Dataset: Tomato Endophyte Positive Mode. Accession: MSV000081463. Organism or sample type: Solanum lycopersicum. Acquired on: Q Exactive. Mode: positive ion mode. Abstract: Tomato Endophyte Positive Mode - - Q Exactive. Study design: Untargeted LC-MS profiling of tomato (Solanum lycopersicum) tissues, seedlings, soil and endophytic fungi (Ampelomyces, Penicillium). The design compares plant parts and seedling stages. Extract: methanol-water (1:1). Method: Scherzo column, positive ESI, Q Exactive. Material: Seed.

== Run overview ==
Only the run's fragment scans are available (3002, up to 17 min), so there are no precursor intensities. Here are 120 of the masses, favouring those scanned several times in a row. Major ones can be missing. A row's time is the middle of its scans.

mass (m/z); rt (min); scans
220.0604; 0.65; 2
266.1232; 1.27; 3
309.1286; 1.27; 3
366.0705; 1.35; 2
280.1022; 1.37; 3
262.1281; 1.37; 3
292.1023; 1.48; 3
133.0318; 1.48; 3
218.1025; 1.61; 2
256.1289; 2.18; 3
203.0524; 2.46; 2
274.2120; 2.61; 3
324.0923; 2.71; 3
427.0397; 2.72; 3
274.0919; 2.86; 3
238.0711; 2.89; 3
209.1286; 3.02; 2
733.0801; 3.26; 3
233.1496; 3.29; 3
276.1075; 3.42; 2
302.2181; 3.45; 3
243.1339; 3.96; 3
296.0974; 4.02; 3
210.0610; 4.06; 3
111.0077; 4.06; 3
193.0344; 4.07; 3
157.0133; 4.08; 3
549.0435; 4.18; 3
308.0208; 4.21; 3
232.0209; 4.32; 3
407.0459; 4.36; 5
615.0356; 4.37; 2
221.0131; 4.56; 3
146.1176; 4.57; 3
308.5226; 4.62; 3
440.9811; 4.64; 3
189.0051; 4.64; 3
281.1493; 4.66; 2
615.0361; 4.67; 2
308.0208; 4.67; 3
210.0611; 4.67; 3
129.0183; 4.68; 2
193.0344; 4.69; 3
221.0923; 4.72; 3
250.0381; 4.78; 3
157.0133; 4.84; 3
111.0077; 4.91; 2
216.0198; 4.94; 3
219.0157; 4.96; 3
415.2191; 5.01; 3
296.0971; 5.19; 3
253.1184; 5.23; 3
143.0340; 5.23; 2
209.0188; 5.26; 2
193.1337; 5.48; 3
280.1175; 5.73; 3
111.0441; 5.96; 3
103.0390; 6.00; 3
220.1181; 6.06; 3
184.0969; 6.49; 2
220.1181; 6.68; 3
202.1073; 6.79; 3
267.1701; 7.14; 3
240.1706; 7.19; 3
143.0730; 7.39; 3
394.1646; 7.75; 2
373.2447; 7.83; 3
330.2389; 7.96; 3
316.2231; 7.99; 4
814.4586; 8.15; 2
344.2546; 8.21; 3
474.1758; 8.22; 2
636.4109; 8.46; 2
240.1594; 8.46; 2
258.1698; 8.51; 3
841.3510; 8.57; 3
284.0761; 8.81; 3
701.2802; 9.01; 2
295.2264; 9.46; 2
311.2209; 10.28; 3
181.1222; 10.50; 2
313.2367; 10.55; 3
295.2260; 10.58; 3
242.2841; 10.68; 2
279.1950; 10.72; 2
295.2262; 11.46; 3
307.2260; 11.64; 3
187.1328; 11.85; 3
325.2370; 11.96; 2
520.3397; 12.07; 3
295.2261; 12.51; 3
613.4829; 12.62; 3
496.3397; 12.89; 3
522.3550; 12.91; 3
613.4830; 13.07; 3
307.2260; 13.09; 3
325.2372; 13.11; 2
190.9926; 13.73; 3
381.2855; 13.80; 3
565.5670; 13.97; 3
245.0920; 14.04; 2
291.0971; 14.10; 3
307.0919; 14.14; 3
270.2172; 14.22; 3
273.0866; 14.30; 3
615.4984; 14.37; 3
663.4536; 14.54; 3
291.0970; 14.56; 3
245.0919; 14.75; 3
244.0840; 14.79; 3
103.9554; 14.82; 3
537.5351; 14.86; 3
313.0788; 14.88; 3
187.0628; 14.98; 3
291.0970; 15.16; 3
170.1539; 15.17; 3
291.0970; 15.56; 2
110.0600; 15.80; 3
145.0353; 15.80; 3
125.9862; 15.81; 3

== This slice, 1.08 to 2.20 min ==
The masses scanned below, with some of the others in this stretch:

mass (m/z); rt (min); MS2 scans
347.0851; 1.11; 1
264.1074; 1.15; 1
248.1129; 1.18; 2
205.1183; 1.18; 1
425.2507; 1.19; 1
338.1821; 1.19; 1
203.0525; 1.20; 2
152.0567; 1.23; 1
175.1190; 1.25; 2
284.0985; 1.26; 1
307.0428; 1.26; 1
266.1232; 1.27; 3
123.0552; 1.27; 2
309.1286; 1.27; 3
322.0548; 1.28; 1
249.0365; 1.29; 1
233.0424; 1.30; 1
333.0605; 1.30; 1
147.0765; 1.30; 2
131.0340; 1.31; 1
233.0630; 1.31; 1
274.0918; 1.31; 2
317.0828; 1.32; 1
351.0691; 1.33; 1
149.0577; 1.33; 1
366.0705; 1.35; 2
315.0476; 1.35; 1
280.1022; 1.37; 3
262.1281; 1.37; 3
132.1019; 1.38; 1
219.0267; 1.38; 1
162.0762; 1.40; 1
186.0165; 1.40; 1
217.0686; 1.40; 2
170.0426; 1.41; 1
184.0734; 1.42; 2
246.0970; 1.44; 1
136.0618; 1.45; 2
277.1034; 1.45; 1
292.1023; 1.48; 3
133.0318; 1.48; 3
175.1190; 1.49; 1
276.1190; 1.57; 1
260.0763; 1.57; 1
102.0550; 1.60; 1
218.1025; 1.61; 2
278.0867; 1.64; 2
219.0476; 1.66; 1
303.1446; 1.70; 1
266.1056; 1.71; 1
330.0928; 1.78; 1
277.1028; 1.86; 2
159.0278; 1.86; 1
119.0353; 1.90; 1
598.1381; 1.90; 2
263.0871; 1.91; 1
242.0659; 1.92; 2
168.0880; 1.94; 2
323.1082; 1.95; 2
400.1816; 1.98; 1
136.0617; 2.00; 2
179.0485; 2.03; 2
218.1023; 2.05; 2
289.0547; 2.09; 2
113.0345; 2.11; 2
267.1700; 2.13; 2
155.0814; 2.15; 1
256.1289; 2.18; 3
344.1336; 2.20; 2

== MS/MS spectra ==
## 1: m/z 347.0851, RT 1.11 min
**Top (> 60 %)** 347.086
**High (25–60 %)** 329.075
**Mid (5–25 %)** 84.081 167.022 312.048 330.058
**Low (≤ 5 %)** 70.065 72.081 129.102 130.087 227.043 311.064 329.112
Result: Ion C11H20KN2O8+, likely [M+K]+ of C11H20N2O8; structure open. This ion alone may not settle the call. Confidence 0.92.
Assigned peaks:
  347.086 C11H20KN2O8+ (precursor)
  330.058 C11H17KNO8+
  329.075 C11H18KN2O7+
  312.048 C11H15KNO7+
  311.064 C11H16KN2O6+
  227.043 C7H12KN2O4+
  167.022 C5H8KN2O2+
  130.087 C6H12NO2+
  129.102 C6H13N2O+
  84.081 C5H10N+
  72.081 C4H10N+
  70.065 C4H8N+

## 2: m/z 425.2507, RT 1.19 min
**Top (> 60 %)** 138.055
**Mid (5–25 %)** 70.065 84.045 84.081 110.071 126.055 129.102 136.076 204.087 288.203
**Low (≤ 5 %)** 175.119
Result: Fragments with one fitting formula: 138.055 C7H8NO2+, 136.076 C8H10NO+, 129.102 C6H13N2O+, 126.055 C6H8NO2+, 110.071 C5H8N3+, 84.081 C5H10N+, 84.045 C4H6NO+, 70.065 C4H8N+. Formula: undetermined. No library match.

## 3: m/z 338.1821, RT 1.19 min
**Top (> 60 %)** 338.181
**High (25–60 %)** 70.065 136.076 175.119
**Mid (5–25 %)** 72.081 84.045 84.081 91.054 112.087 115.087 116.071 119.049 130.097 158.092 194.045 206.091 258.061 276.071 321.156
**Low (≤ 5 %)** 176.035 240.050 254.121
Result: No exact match. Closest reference: 2-(2-amino-3-phenylpropanamido)-5-carbamimidamidopentanoic acid, N=C(N)NCCCC(NC(=O)C(N)Cc1ccccc1)C(=O)O ([M+H]+ 322.1874), shifted by +15.9949 (+O). Formula C15H23N5O4, [M+H]+. The formula is firmer than the structure.
Assigned peaks:
  338.181 C15H24N5O4+ (precursor)
  321.156 C15H21N4O4+
  175.119 C6H15N4O2+
  158.092 C6H12N3O2+
  136.076 C8H10NO+
  130.097 C5H12N3O+
  119.049 C8H7O+
  116.071 C5H10NO2+
  115.087 C5H11N2O+
  112.087 C5H10N3+
  72.081 C4H10N+
  70.065 C4H8N+

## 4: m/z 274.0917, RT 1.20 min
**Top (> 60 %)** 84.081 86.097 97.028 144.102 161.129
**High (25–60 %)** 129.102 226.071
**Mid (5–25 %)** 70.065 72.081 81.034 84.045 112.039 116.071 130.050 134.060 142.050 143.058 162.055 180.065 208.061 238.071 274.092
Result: Ion formula probably C11H16NO7+. This scan alone may not settle the call. Confidence 0.89.
Assigned peaks:
  274.092 C11H16NO7+ (precursor)
  238.071 C11H12NO5+
  226.071 C10H12NO5+
  208.061 C10H10NO4+
  180.065 C9H10NO3+
  162.055 C9H8NO2+
  144.102 C7H14NO2+
  142.050 C6H8NO3+
  134.060 C8H8NO+
  130.050 C5H8NO3+
  116.071 C5H10NO2+
  112.039 C5H6NO2+
  97.028 C5H5O2+
  86.097 C5H12N+
  84.081 C5H10N+
  84.045 C4H6NO+
  81.034 C5H5O+
  72.081 C4H10N+
  70.065 C4H8N+
Structure candidates, most likely first:
  O=C(CN1C(=O)CCC1C(=O)O)C(O)C(O)C(O)CO as [M+H-H2O]+ 7%
  C#CC(O)C(NCC(=O)C(O)C(O)C(O)CO)C(=O)O as [M+H-H2O]+ (in silico) 6%
  O=C(O)C1CCC(=O)N1CC1(O)OCC(O)C(O)C1O as [M+H-H2O]+ 4%
  O=C(O)CCC(NCC(=O)C(O)C(O)C(O)CO)C(=O)O as [M+H-2H2O]+ 3%
  none of these 80%

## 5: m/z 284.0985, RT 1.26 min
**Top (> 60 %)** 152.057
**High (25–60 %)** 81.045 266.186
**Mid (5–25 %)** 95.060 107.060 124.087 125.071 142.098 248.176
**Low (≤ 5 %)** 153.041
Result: Tentatively Guanosine, Nc1nc2c(ncn2C2OC(CO)C(O)C2O)c(=O)[nH]1 or a related isomer (C10H13N5O5, [M+H]+). Confidence 0.62.
Assigned peaks:
  153.041 C5H5N4O2+
  152.057 C5H6N5O+
  142.098 C6H12N3O+
  125.071 C6H9N2O+
  124.087 C6H10N3+
  107.060 C6H7N2+
  95.060 C5H7N2+
  81.045 C4H5N2+
Structure candidates for C10H13N5O5 [M+H]+, most likely first:
  Guanosine, Nc1nc2c(ncn2C2OC(CO)C(O)C2O)c(=O)[nH]1 21%
  Nc1nc2c(ncn2C2(O)COC(CO)C2O)c(=O)[nH]1 3%
  none of these 76%

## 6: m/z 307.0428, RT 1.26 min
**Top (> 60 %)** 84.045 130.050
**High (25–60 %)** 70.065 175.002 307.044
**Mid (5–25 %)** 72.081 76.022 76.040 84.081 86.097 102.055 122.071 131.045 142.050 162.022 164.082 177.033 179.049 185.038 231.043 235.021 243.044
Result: Fragments with one fitting formula: 142.050 C6H8NO3+, 130.050 C5H8NO3+, 122.071 C6H8N3+, 102.055 C4H8NO2+, 86.097 C5H12N+, 84.081 C5H10N+, 84.045 C4H6NO+, 76.040 C2H6NO2+, 72.081 C4H10N+, 70.065 C4H8N+. Formula: undetermined. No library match.

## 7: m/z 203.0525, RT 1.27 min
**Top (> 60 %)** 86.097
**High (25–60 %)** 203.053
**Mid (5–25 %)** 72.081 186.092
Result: Formula: undetermined. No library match.

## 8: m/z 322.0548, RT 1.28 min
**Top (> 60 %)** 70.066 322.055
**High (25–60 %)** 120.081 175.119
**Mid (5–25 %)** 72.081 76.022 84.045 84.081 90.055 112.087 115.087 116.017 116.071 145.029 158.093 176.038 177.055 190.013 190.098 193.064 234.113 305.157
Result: Comes out with scan 5, and the two masses fit one molecule, C10H13N5O5, as [M+H]+ there and [M+K]+ here. Tentatively Guanosine, Nc1nc2c(ncn2C2OC(CO)C(O)C2O)c(=O)[nH]1 or a related isomer (C10H13N5O5, [M+K]+). This ion alone may not settle the call. Confidence 0.56.
Assigned peaks:
  322.055 C10H13KN5O5+ (precursor)
  190.013 C5H5KN5O+
  158.093 C6H12N3O2+
  120.081 C8H10N+
  116.071 C5H10NO2+
  115.087 C5H11N2O+
  112.087 C5H10N3+
  90.055 C3H8NO2+
  84.081 C5H10N+
  84.045 C4H6NO+
  72.081 C4H10N+
  70.066 C4H8N+

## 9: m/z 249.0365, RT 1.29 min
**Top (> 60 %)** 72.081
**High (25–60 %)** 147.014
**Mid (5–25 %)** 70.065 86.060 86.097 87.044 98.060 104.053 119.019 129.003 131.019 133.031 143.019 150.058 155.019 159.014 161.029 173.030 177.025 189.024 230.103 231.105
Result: Ion formula probably C10H10NaO6+. This ion alone may not settle the call. Some main peaks are unassigned, so the spectrum may be mixed.

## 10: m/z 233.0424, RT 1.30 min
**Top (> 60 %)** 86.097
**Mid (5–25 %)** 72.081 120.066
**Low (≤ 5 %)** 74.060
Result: Fragments with one fitting formula: 72.081 C4H10N+. Formula: undetermined. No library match.

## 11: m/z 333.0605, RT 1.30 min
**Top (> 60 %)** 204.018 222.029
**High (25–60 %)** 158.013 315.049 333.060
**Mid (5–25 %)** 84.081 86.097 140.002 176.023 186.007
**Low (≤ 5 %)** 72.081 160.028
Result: Reads as metal adduct ion. Confidence 0.72.

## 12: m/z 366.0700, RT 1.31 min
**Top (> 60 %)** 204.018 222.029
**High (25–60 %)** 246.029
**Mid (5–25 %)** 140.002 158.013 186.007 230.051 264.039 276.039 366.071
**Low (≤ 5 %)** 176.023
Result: Reads as metal adduct ion. Confidence 0.74.

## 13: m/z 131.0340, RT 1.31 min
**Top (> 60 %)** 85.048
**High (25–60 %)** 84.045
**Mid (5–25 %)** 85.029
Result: Ion C5H7O4+, likely [M+H]+ of C5H6O4; structure open. Some main peaks are unassigned, so the spectrum may be mixed.

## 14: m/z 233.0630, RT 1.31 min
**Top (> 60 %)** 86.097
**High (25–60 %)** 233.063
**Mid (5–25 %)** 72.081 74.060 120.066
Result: Fragments with one fitting formula: 74.060 C3H8NO+. Formula: undetermined. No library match.

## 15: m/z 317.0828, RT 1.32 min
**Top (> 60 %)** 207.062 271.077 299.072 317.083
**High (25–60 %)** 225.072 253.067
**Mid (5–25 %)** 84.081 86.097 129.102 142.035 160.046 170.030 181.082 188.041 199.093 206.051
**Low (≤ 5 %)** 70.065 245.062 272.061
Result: Losses from the precursor: H2O to 299.072, CH2O2 to 271.077, CH2O2 + H2O to 253.067, C5H7NO3 to 188.041. Fragments with one fitting formula: 86.097 C5H12N+, 84.081 C5H10N+. Formula: undetermined. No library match.

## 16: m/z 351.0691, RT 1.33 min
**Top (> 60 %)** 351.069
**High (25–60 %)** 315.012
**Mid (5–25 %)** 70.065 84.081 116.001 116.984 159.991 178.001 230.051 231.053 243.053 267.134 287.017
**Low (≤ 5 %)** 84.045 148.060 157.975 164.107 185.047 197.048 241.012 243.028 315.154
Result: Reads as metal adduct ion. Confidence 0.51.

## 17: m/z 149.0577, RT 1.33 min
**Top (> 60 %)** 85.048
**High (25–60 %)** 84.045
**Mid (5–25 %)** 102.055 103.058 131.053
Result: Fragments with one fitting formula: 102.055 C4H8NO2+, 84.045 C4H6NO+. Formula: undetermined. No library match.

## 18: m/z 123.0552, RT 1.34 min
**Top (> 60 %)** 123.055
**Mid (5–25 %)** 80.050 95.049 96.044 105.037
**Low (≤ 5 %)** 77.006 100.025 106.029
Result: Best structure, with high confidence: Nicotinamide, NC(=O)c1cccnc1 (C6H6N2O, [M+H]+).

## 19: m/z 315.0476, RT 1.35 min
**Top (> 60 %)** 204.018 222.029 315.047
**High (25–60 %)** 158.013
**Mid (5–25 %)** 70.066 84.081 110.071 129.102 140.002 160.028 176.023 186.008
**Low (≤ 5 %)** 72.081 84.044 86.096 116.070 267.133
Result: Fragments with one fitting formula: 129.102 C6H13N2O+, 110.071 C5H8N3+, 84.081 C5H10N+, 70.066 C4H8N+. Formula: undetermined. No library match.

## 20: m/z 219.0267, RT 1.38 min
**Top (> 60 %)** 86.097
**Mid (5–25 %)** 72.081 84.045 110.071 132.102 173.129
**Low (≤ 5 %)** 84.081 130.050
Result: Fragments with one fitting formula: 110.071 C5H8N3+, 84.045 C4H6NO+. Formula: undetermined. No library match.

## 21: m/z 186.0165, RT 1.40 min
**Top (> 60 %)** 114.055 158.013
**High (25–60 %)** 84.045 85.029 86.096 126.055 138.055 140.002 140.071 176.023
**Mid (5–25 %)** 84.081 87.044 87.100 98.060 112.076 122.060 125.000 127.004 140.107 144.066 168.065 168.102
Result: Ion formula C5H9KNO4+; adduct and structure open. This ion alone may not settle the call. Some main peaks are unassigned, so the spectrum may be mixed.

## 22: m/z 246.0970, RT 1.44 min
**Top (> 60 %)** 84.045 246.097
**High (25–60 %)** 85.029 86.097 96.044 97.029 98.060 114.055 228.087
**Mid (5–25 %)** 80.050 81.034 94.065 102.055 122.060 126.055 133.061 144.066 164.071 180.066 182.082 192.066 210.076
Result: Ion formula C10H16NO6+; adduct and structure open. Confidence 0.99.
Assigned peaks:
  246.097 C10H16NO6+ (precursor)
  228.087 C10H14NO5+
  210.076 C10H12NO4+
  192.066 C10H10NO3+
  182.082 C9H12NO3+
  180.066 C9H10NO3+
  164.071 C9H10NO2+
  144.066 C6H10NO3+
  126.055 C6H8NO2+
  122.060 C7H8NO+
  114.055 C5H8NO2+
  102.055 C4H8NO2+
  98.060 C5H8NO+
  97.029 C5H5O2+
  96.044 C5H6NO+
  94.065 C6H8N+
  86.097 C5H12N+
  85.029 C4H5O2+
  84.045 C4H6NO+
  81.034 C5H5O+
  80.050 C5H6N+

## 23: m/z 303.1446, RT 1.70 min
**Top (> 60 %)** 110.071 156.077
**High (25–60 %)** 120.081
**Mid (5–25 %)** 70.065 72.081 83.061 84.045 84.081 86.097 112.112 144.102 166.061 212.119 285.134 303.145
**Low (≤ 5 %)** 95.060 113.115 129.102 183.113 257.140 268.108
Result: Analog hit: a known compound | O=C(Cc1ccccc1)NC(Cc1cnc[nH]1)C(=O)O | [M+H]+ | delta +29.0265 | +CH3N. Likely C15H18N4O3, observed as [M+H]+. The link is tentative.
Assigned peaks:
  303.145 C15H19N4O3+ (precursor)
  285.134 C15H17N4O2+
  257.140 C14H17N4O+
  156.077 C6H10N3O2+
  120.081 C8H10N+
  110.071 C5H8N3+
  95.060 C5H7N2+
  83.061 C4H7N2+

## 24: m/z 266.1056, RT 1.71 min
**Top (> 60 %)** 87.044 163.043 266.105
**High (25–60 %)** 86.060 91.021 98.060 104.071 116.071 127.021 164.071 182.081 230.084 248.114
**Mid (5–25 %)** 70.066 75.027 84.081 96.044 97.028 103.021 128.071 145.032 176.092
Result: Ion C10H20NO5S+, likely [M+H]+ of C10H19NO5S; structure open. Confidence 0.88.
Assigned peaks:
  266.105 C10H20NO5S+ (precursor)
  230.084 C10H16NO3S+
  182.081 C9H12NO3+
  176.092 C7H14NO4+
  164.071 C9H10NO2+
  163.043 C6H11O3S+
  145.032 C6H9O2S+
  128.071 C6H10NO2+
  127.021 C6H7OS+
  116.071 C5H10NO2+
  104.071 C4H10NO2+
  103.021 C4H7OS+
  98.060 C5H8NO+
  97.028 C5H5O2+
  96.044 C5H6NO+
  91.021 C3H7OS+
  87.044 C4H7O2+
  86.060 C4H8NO+
  84.081 C5H10N+
  75.027 C3H7S+
  70.066 C4H8N+

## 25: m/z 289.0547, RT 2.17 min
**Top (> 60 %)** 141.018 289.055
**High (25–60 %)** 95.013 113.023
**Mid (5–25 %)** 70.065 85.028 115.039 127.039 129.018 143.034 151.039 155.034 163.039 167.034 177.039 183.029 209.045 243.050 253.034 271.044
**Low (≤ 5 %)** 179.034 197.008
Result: Ion formula C11H13O9+; adduct and structure open. Confidence 0.96.
Assigned peaks:
  289.055 C11H13O9+ (precursor)
  271.044 C11H11O8+
  253.034 C11H9O7+
  243.050 C10H11O7+
  209.045 C10H9O5+
  197.008 C8H5O6+
  183.029 C8H7O5+
  179.034 C9H7O4+
  177.039 C6H9O6+
  167.034 C8H7O4+
  163.039 C9H7O3+
  155.034 C7H7O4+
  151.039 C8H7O3+
  143.034 C6H7O4+
  141.018 C6H5O4+
  129.018 C5H5O4+
  127.039 C6H7O3+
  115.039 C5H7O3+
  113.023 C5H5O3+
  95.013 C5H3O2+
  85.028 C4H5O2+

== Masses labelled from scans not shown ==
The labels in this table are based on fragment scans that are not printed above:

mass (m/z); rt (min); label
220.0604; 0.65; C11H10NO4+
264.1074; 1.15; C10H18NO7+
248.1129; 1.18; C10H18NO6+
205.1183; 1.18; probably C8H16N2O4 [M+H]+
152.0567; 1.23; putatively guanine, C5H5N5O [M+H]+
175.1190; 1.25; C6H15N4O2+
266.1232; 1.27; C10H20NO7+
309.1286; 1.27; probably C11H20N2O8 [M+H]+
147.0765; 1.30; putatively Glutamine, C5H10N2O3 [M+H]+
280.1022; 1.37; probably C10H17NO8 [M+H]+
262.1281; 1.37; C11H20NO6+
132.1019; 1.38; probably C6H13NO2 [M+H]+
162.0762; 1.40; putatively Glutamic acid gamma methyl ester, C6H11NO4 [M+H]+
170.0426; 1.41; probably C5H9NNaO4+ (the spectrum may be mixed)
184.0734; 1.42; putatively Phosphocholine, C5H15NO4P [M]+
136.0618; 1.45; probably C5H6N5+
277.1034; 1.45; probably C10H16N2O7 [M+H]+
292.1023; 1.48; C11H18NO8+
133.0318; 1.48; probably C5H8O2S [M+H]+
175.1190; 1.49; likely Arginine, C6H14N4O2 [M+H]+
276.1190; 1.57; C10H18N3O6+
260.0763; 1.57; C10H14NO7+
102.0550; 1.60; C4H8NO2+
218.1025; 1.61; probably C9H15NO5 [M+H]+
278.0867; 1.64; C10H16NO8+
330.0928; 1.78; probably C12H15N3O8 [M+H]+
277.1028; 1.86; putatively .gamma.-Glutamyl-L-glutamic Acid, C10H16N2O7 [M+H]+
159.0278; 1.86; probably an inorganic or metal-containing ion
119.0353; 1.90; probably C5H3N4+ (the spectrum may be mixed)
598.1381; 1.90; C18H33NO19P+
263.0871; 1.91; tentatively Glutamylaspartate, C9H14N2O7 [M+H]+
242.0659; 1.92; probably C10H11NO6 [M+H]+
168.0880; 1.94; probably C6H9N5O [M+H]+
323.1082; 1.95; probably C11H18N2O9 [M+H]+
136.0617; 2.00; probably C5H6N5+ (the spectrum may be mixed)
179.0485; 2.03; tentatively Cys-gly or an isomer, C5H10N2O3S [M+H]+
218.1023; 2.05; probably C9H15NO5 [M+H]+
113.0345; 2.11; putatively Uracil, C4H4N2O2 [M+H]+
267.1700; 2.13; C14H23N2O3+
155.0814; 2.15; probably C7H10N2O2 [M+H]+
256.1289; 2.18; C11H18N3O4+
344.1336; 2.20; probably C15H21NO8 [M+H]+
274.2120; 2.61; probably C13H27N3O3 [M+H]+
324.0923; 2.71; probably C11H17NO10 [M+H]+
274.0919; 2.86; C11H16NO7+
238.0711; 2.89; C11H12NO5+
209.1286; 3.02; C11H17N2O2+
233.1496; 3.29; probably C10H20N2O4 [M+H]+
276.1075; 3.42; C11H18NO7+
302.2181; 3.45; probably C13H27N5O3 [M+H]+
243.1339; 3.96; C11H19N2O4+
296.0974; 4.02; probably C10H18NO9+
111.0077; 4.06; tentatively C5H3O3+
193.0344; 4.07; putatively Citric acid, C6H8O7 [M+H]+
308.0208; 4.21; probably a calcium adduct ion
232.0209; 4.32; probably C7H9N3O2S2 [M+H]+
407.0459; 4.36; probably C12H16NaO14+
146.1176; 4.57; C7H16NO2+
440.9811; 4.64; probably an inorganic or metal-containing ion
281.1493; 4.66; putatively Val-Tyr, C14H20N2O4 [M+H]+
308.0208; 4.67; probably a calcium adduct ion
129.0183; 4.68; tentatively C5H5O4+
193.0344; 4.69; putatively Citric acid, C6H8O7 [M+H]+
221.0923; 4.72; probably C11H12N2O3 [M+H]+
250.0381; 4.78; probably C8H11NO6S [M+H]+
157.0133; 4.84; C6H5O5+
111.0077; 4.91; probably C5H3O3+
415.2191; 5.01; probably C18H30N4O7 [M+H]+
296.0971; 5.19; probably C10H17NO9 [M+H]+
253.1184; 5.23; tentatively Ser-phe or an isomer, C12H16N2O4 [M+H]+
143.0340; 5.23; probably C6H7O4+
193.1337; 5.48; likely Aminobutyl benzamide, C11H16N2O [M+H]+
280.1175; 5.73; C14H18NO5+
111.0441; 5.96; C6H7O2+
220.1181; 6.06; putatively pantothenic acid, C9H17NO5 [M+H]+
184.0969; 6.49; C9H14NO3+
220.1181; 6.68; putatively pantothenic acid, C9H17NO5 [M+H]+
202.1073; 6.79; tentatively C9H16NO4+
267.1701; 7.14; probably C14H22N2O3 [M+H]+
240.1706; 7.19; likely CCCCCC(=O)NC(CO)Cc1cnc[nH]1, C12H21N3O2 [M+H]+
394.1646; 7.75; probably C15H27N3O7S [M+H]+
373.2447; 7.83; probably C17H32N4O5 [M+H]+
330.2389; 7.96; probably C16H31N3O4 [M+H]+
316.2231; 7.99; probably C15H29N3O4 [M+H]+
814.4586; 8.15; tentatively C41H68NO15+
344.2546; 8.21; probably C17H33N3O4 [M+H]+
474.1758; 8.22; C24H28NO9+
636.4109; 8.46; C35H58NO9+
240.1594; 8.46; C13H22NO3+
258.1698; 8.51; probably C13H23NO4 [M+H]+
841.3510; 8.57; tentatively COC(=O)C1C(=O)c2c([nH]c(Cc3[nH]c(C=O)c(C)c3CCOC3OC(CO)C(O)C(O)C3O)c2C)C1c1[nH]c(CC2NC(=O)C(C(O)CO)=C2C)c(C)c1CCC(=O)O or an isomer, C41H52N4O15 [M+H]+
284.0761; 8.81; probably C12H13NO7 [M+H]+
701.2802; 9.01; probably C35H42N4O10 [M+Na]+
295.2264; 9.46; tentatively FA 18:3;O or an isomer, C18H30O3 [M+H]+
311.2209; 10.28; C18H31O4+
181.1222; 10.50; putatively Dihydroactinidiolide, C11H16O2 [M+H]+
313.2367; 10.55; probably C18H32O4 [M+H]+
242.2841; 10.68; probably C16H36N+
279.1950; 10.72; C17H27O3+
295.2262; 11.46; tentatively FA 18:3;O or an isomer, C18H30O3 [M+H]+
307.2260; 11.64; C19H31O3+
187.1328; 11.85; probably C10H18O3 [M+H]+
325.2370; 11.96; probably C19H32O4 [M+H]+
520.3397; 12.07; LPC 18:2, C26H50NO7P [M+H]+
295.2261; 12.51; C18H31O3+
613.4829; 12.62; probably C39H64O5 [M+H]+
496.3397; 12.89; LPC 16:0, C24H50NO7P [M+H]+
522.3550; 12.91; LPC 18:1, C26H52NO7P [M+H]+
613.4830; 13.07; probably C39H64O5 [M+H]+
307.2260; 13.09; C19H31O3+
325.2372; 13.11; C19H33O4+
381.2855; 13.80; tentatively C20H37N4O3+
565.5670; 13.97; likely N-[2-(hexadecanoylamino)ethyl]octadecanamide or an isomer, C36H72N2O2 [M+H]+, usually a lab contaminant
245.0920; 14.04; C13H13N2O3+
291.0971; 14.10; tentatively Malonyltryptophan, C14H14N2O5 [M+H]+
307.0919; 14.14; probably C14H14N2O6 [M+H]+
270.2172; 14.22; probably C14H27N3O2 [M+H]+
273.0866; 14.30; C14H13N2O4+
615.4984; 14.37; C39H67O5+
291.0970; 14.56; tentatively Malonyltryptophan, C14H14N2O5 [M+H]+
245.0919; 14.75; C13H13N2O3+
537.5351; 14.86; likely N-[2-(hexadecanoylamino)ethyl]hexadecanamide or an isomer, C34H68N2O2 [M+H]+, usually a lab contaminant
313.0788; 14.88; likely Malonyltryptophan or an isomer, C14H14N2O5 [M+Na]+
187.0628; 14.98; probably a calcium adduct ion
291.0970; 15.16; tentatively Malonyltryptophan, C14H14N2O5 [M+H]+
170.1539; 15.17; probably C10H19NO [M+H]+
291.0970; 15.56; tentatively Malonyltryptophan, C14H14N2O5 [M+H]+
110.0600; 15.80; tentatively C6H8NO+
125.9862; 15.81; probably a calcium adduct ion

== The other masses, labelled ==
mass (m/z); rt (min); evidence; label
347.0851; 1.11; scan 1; probably C11H20N2O8 [M+K]+
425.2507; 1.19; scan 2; unassigned
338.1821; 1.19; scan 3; probably C15H23N5O4 [M+H]+
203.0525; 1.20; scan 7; unassigned
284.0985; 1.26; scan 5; tentatively Guanosine or an isomer, C10H13N5O5 [M+H]+
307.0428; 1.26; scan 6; unassigned
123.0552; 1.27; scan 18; likely Nicotinamide, C6H6N2O [M+H]+
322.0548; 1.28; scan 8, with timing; probably [M+K]+ of the molecule that gives 284.0985 (tentatively Guanosine or an isomer)
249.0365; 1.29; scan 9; tentatively C10H10NaO6+ (the spectrum may be mixed)
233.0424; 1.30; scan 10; unassigned
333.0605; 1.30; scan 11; probably a metal adduct ion
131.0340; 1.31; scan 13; probably C5H6O4 [M+H]+ (the spectrum may be mixed)
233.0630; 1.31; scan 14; unassigned
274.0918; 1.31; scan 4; tentatively C11H16NO7+
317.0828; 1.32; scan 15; unassigned
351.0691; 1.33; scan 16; probably a metal adduct ion
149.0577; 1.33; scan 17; unassigned
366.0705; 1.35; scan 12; probably a metal adduct ion
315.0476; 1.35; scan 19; unassigned
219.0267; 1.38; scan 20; unassigned
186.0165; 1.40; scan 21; probably C5H9KNO4+ (the spectrum may be mixed)
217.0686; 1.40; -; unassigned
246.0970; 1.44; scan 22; C10H16NO6+
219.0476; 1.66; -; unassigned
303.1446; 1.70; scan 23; probably C15H18N4O3 [M+H]+
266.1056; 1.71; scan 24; probably C10H19NO5S [M+H]+
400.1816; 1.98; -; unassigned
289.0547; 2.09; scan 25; C11H13O9+
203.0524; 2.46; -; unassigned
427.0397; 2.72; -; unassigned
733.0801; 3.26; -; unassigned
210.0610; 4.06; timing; probably [M+NH4]+ of the molecule that gives 193.0344 (putatively Citric acid)
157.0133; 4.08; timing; probably [M+H-2H2O]+ of the molecule that gives 193.0344 (putatively Citric acid)
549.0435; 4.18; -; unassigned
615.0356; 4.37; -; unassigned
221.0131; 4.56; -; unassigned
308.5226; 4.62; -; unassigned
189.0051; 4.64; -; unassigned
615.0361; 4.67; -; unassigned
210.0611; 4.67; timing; probably [M+NH4]+ of the molecule that gives 193.0344 (putatively Citric acid)
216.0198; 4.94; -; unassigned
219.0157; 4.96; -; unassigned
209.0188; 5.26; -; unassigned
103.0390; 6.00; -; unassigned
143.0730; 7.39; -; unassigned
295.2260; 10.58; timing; probably [M+H-H2O]+ of the molecule that gives 313.2367 (C18H32O4)
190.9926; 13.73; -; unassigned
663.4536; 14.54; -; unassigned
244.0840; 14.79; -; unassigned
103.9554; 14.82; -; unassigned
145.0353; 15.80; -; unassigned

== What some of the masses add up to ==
- At 1.26 min, 2 masses probably come from one molecule, tentatively Guanosine or an isomer (C10H13N5O5): 284.0985 [M+H]+ and 322.0548 [M+K]+.
- At 4.07 min, 3 masses probably come from one molecule, putatively Citric acid (C6H8O7): 193.0344 [M+H]+, 210.0610 [M+NH4]+ and 157.0133 [M+H-2H2O]+.
- At 4.69 min, 2 masses probably come from one molecule, putatively Citric acid (C6H8O7): 193.0344 [M+H]+ and 210.0611 [M+NH4]+.
- At 10.55 min, 2 masses probably come from one molecule, C18H32O4: 313.2367 [M+H]+ and 295.2260 [M+H-H2O]+.